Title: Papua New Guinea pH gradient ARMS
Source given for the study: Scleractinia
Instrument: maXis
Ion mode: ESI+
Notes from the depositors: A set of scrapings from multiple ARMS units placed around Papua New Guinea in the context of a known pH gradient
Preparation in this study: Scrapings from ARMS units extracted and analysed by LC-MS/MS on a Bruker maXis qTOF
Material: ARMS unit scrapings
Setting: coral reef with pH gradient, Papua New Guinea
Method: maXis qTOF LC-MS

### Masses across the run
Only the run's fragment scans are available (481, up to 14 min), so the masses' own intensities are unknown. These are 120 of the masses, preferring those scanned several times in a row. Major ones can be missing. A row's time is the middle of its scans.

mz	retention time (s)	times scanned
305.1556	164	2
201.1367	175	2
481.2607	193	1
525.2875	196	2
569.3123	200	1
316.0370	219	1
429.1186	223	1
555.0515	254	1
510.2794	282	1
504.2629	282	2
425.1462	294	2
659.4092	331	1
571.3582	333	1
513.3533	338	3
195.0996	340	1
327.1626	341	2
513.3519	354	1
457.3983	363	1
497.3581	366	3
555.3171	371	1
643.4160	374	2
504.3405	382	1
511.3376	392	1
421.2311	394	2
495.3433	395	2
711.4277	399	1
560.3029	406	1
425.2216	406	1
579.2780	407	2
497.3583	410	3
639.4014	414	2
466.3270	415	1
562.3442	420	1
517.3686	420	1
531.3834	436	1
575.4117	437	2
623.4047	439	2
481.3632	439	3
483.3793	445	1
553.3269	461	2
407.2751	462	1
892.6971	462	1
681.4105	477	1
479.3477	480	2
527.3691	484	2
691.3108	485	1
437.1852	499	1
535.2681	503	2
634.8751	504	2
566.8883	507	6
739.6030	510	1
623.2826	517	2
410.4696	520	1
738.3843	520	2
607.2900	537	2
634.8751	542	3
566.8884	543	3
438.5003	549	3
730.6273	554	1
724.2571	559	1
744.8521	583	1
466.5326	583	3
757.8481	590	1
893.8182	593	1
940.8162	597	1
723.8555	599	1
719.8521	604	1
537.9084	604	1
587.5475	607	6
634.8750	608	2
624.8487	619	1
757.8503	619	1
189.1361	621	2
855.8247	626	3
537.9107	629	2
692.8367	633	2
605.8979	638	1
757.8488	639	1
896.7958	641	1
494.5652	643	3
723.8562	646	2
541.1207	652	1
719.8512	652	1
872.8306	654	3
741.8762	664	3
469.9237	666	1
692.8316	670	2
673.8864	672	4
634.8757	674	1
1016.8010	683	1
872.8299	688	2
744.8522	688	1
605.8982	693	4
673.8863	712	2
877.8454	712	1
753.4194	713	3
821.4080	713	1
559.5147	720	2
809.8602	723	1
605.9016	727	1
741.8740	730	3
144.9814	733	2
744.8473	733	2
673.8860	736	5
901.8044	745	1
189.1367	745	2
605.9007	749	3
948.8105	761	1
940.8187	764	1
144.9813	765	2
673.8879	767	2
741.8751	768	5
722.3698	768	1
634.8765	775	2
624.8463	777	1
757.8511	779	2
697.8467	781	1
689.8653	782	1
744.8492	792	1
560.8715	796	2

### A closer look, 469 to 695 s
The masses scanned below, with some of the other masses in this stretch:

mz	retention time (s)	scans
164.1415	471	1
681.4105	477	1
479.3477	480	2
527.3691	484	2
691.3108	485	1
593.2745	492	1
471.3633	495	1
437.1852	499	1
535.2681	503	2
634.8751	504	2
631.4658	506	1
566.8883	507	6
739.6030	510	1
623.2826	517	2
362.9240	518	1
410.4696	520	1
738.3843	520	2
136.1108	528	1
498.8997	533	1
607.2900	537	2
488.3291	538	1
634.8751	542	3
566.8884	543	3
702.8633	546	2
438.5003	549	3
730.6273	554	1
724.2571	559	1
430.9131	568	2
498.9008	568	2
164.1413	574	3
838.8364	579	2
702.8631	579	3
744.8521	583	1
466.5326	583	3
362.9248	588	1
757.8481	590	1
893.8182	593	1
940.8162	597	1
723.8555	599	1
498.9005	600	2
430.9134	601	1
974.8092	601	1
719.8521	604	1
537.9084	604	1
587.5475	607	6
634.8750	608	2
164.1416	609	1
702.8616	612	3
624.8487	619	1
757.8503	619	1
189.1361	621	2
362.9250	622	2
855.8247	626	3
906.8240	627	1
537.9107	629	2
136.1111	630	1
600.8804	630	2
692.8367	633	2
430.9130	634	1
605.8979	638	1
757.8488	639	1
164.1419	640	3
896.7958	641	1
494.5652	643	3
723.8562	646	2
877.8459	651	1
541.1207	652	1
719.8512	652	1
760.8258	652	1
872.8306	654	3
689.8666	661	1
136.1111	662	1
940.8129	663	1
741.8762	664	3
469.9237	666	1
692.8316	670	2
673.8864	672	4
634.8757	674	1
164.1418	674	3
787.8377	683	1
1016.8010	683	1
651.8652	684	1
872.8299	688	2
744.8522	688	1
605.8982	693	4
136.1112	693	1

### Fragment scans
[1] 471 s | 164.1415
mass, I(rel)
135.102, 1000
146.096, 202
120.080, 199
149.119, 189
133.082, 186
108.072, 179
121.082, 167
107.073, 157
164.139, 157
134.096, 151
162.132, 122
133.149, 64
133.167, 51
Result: Ion C11H18N+, likely [M+H]+ of C11H17N; structure open. Some main peaks are unassigned, so the spectrum may be mixed.

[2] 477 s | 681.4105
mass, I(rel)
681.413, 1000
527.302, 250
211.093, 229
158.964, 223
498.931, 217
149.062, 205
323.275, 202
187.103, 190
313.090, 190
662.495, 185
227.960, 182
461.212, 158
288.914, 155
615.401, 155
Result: Ion formula probably C42H58NaO6+. This ion alone may not settle the call. Some main peaks are unassigned, so the spectrum may be mixed.

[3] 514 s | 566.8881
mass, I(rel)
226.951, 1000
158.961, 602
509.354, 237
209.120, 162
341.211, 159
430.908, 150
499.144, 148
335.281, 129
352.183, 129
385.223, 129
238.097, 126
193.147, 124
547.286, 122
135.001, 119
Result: Reads as salt cluster ion. A better scan would help confirm this.

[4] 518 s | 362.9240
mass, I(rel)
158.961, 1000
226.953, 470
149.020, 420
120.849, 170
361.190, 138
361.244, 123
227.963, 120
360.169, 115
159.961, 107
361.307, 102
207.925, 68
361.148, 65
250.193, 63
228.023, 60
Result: Reads as salt cluster ion.

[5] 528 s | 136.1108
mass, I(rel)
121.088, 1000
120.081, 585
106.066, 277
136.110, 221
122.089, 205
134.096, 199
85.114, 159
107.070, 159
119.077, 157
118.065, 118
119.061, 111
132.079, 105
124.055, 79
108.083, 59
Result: Ion formula C9H14N+; adduct and structure open.
Assigned peaks: 136.110 = C9H14N+ precursor; 120.081 = C8H10N+ (CH4 lost); 106.066 = C7H8N+ (C2H6 lost)

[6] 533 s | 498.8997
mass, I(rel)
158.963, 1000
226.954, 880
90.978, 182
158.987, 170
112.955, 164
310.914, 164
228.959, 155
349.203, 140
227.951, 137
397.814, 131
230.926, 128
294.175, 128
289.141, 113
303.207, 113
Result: Reads as salt cluster ion. A better scan would help confirm this.

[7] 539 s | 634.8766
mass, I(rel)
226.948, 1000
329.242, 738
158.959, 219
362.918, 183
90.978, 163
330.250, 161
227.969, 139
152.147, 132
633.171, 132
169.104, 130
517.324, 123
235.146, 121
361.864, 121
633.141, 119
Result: Reads as salt cluster ion. A better scan would help confirm this.

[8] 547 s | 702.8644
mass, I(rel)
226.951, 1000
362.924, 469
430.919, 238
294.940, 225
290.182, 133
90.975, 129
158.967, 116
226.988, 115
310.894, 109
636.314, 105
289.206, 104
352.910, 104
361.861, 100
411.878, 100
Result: Reads as salt cluster ion. A better scan would help confirm this.

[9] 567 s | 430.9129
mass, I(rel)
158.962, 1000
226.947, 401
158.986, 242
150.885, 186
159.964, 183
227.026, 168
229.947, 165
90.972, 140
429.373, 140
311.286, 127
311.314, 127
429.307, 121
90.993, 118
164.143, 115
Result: Reads as salt cluster ion. A better scan would help confirm this.

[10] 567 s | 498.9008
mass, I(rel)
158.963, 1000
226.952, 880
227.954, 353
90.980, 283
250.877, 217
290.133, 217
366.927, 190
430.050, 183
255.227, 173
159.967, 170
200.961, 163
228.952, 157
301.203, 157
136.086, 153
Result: Reads as salt cluster ion. A better scan would help confirm this.

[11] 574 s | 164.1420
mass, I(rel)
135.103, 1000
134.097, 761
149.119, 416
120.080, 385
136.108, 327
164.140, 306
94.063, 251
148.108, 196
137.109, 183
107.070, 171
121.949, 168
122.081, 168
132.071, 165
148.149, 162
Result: Ion C11H18N+, likely [M+H]+ of C11H17N; structure open. A better scan would help confirm this.
Assigned peaks: 134.097 = C9H12N+ (C2H6 lost); 120.080 = C8H10N+ (C3H8 lost); 94.063 = C6H8N+ (C5H10 lost)

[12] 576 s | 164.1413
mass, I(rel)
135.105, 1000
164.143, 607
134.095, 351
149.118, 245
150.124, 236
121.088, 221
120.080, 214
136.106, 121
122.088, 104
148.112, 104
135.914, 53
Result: Ion C11H18N+, likely [M+H]+ of C11H17N; structure open.
Assigned peaks: 164.143 = C11H18N+ precursor; 148.112 = C10H14N+ (CH4 lost); 134.095 = C9H12N+ (C2H6 lost); 120.080 = C8H10N+ (C3H8 lost)

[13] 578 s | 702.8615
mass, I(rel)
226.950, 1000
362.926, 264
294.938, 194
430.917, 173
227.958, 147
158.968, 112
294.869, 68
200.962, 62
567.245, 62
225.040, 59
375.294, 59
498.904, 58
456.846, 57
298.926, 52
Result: Reads as salt cluster ion. A better scan would help confirm this.

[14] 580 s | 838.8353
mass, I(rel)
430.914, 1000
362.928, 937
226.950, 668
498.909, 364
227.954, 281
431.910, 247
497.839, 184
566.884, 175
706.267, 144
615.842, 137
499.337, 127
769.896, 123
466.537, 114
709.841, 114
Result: Reads as salt cluster ion. A better scan would help confirm this.

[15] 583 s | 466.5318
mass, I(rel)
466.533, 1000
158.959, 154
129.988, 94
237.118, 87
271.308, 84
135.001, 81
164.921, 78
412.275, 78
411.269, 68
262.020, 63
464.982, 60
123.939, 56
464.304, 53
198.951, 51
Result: Ion formula probably C32H68N+. A better scan would help confirm this.

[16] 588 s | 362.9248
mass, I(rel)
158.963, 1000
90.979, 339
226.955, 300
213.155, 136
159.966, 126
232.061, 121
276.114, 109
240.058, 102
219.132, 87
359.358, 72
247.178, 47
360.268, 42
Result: Reads as salt cluster ion.

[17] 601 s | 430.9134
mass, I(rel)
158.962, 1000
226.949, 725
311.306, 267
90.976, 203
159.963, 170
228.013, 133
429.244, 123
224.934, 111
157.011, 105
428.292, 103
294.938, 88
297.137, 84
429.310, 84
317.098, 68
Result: Reads as salt cluster ion.

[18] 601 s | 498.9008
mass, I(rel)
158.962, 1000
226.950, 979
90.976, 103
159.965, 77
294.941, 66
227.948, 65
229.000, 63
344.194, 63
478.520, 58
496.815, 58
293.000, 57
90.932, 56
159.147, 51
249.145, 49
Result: Reads as salt cluster ion.

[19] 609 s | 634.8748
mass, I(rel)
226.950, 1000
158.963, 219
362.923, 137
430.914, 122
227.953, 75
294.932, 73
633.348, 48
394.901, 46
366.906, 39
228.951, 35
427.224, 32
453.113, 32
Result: Reads as salt cluster ion.

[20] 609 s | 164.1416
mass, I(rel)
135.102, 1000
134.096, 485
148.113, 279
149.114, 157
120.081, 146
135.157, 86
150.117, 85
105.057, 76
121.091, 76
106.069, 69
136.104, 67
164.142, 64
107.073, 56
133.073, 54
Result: Ion C11H18N+, likely [M+H]+ of C11H17N; structure open.
Assigned peaks: 164.142 = C11H18N+ precursor; 148.113 = C10H14N+ (CH4 lost); 134.096 = C9H12N+ (C2H6 lost); 120.081 = C8H10N+ (C3H8 lost)

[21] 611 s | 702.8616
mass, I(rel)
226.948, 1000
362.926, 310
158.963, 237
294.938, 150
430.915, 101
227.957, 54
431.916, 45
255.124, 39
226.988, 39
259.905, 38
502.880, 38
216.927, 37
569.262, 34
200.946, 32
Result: Reads as salt cluster ion. A better scan would help confirm this.

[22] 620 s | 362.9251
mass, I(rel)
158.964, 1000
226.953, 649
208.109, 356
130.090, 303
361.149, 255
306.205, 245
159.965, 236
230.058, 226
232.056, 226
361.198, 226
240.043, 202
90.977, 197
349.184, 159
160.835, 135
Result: Reads as salt cluster ion. A better scan would help confirm this.

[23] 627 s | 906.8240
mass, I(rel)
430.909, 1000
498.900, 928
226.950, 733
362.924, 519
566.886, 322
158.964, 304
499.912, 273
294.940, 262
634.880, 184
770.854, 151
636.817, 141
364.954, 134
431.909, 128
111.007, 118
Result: Reads as salt cluster ion.

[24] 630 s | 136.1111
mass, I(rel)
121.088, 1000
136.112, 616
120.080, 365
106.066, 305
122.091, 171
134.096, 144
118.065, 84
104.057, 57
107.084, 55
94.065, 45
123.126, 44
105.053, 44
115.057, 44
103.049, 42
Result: Ion formula C9H14N+; adduct and structure open.
Assigned peaks: 136.112 = C9H14N+ precursor; 120.080 = C8H10N+ (CH4 lost); 107.084 = C8H11+ (CH3N lost); 106.066 = C7H8N+ (C2H6 lost); 94.065 = C6H8N+ (C3H6 lost)

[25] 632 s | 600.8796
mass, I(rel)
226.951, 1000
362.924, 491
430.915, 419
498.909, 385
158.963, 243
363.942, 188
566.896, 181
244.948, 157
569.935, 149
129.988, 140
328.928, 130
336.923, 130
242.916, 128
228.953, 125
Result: Reads as inorganic or metal-containing ion. A better scan would help confirm this.

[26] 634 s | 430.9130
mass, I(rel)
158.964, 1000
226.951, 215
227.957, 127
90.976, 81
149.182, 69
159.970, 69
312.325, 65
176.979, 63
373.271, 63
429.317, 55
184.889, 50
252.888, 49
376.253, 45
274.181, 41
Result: Reads as salt cluster ion.

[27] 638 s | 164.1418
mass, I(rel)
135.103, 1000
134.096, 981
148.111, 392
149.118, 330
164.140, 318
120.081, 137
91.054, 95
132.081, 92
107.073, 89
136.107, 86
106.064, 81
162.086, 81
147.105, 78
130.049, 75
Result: Ion C11H18N+, likely [M+H]+ of C11H17N; structure open. Likely class: Pyridines and derivatives.
Assigned peaks: 148.111 = C10H14N+ (CH4 lost); 134.096 = C9H12N+ (C2H6 lost); 120.081 = C8H10N+ (C3H8 lost); 106.064 = C7H8N+ (C4H10 lost); 91.054 = C7H7+ (C4H11N lost)

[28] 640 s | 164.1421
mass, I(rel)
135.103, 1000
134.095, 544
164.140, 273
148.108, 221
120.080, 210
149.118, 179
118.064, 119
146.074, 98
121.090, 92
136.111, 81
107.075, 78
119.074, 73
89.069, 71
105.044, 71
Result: Ion C11H18N+, likely [M+H]+ of C11H17N; structure open. Likely class: Pyridines and derivatives.
Assigned peaks: 136.111 = C9H14N+ (C2H4 lost); 134.095 = C9H12N+ (C2H6 lost); 120.080 = C8H10N+ (C3H8 lost)

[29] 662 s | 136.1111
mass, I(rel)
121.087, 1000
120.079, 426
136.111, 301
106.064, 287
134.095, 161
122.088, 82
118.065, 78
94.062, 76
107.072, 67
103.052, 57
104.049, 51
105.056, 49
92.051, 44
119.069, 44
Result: Ion formula C9H14N+; adduct and structure open.
Assigned peaks: 136.111 = C9H14N+ precursor; 120.079 = C8H10N+ (CH4 lost); 106.064 = C7H8N+ (C2H6 lost)

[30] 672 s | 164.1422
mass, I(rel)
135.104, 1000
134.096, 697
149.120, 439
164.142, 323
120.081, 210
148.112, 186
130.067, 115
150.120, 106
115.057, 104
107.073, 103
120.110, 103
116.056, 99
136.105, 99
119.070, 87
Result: Ion C11H18N+, likely [M+H]+ of C11H17N; structure open.
Assigned peaks: 164.142 = C11H18N+ precursor; 148.112 = C10H14N+ (CH4 lost); 134.096 = C9H12N+ (C2H6 lost); 120.081 = C8H10N+ (C3H8 lost)

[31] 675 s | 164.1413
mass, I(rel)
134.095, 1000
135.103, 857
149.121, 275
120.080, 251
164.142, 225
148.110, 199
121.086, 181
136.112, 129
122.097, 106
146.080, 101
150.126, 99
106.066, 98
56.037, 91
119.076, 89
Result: Ion C11H18N+, likely [M+H]+ of C11H17N; structure open.
Assigned peaks: 164.142 = C11H18N+ precursor; 148.110 = C10H14N+ (CH4 lost); 136.112 = C9H14N+ (C2H4 lost); 134.095 = C9H12N+ (C2H6 lost); 122.097 = C8H12N+ (C3H6 lost); 120.080 = C8H10N+ (C3H8 lost); 106.066 = C7H8N+ (C4H10 lost)

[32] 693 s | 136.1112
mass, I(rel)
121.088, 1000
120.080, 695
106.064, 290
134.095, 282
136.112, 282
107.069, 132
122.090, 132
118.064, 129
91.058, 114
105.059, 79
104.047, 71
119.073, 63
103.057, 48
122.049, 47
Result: Ion formula C9H14N+; adduct and structure open.
Assigned peaks: 136.112 = C9H14N+ precursor; 120.080 = C8H10N+ (CH4 lost); 106.064 = C7H8N+ (C2H6 lost)

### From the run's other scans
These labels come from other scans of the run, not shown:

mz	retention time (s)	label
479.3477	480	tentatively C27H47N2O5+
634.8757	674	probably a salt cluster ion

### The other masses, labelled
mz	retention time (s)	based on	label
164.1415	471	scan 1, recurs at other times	probably C11H17N [M+H]+ (the spectrum may be mixed) (perhaps background, or a peak's tail)
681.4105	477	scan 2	tentatively C42H58NaO6+ (the spectrum may be mixed)
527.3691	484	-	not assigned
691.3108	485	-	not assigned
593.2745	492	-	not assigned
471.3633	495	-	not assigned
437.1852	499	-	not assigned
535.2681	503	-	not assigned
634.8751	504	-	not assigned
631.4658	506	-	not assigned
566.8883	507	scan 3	probably a salt cluster ion
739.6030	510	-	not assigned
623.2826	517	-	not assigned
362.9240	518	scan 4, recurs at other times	probably a salt cluster ion (perhaps background, or a peak's tail)
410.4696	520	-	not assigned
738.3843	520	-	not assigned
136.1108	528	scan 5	C9H14N+
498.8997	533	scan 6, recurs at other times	probably a salt cluster ion (perhaps background, or a peak's tail)
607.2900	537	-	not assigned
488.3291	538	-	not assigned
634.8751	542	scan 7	probably a salt cluster ion
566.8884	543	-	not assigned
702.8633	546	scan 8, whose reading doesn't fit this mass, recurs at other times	not assigned (perhaps background, or a peak's tail)
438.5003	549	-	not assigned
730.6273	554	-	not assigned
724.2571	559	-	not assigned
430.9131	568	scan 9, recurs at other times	probably a salt cluster ion (perhaps background, or a peak's tail)
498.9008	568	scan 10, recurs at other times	probably a salt cluster ion (perhaps background, or a peak's tail)
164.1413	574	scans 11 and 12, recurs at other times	probably C11H17N [M+H]+ (perhaps background, or a peak's tail)
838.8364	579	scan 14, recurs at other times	probably a salt cluster ion (perhaps background, or a peak's tail)
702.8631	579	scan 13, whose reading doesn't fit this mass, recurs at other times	not assigned (perhaps background, or a peak's tail)
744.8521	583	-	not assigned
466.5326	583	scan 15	tentatively C32H68N+
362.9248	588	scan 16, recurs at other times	probably a salt cluster ion (perhaps background, or a peak's tail)
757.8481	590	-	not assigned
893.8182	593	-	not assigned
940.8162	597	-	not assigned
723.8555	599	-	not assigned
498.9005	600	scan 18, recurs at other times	probably a salt cluster ion (perhaps background, or a peak's tail)
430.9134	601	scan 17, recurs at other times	probably a salt cluster ion (perhaps background, or a peak's tail)
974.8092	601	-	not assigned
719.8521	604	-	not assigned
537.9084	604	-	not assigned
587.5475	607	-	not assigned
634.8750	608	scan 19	probably a salt cluster ion
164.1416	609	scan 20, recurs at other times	probably C11H17N [M+H]+ (perhaps background, or a peak's tail)
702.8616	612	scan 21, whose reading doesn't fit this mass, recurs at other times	not assigned (perhaps background, or a peak's tail)
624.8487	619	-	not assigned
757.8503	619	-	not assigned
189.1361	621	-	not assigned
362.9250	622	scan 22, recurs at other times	probably a salt cluster ion (perhaps background, or a peak's tail)
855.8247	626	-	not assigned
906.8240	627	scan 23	probably a salt cluster ion
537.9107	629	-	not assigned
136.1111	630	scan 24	C9H14N+
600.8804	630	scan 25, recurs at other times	probably an inorganic or metal-containing ion (perhaps background, or a peak's tail)
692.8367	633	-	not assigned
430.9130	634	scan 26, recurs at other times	probably a salt cluster ion (perhaps background, or a peak's tail)
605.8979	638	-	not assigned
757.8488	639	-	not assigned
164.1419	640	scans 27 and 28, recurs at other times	probably C11H17N [M+H]+ (perhaps background, or a peak's tail)
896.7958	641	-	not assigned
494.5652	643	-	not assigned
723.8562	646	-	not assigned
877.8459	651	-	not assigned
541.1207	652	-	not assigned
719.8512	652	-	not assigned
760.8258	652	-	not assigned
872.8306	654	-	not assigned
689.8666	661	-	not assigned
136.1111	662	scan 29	C9H14N+
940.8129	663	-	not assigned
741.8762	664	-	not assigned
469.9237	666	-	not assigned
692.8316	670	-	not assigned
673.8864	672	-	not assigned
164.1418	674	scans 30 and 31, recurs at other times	probably C11H17N [M+H]+ (perhaps background, or a peak's tail)
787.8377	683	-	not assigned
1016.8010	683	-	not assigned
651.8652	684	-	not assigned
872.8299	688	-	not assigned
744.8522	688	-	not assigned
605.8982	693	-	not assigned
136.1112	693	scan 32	C9H14N+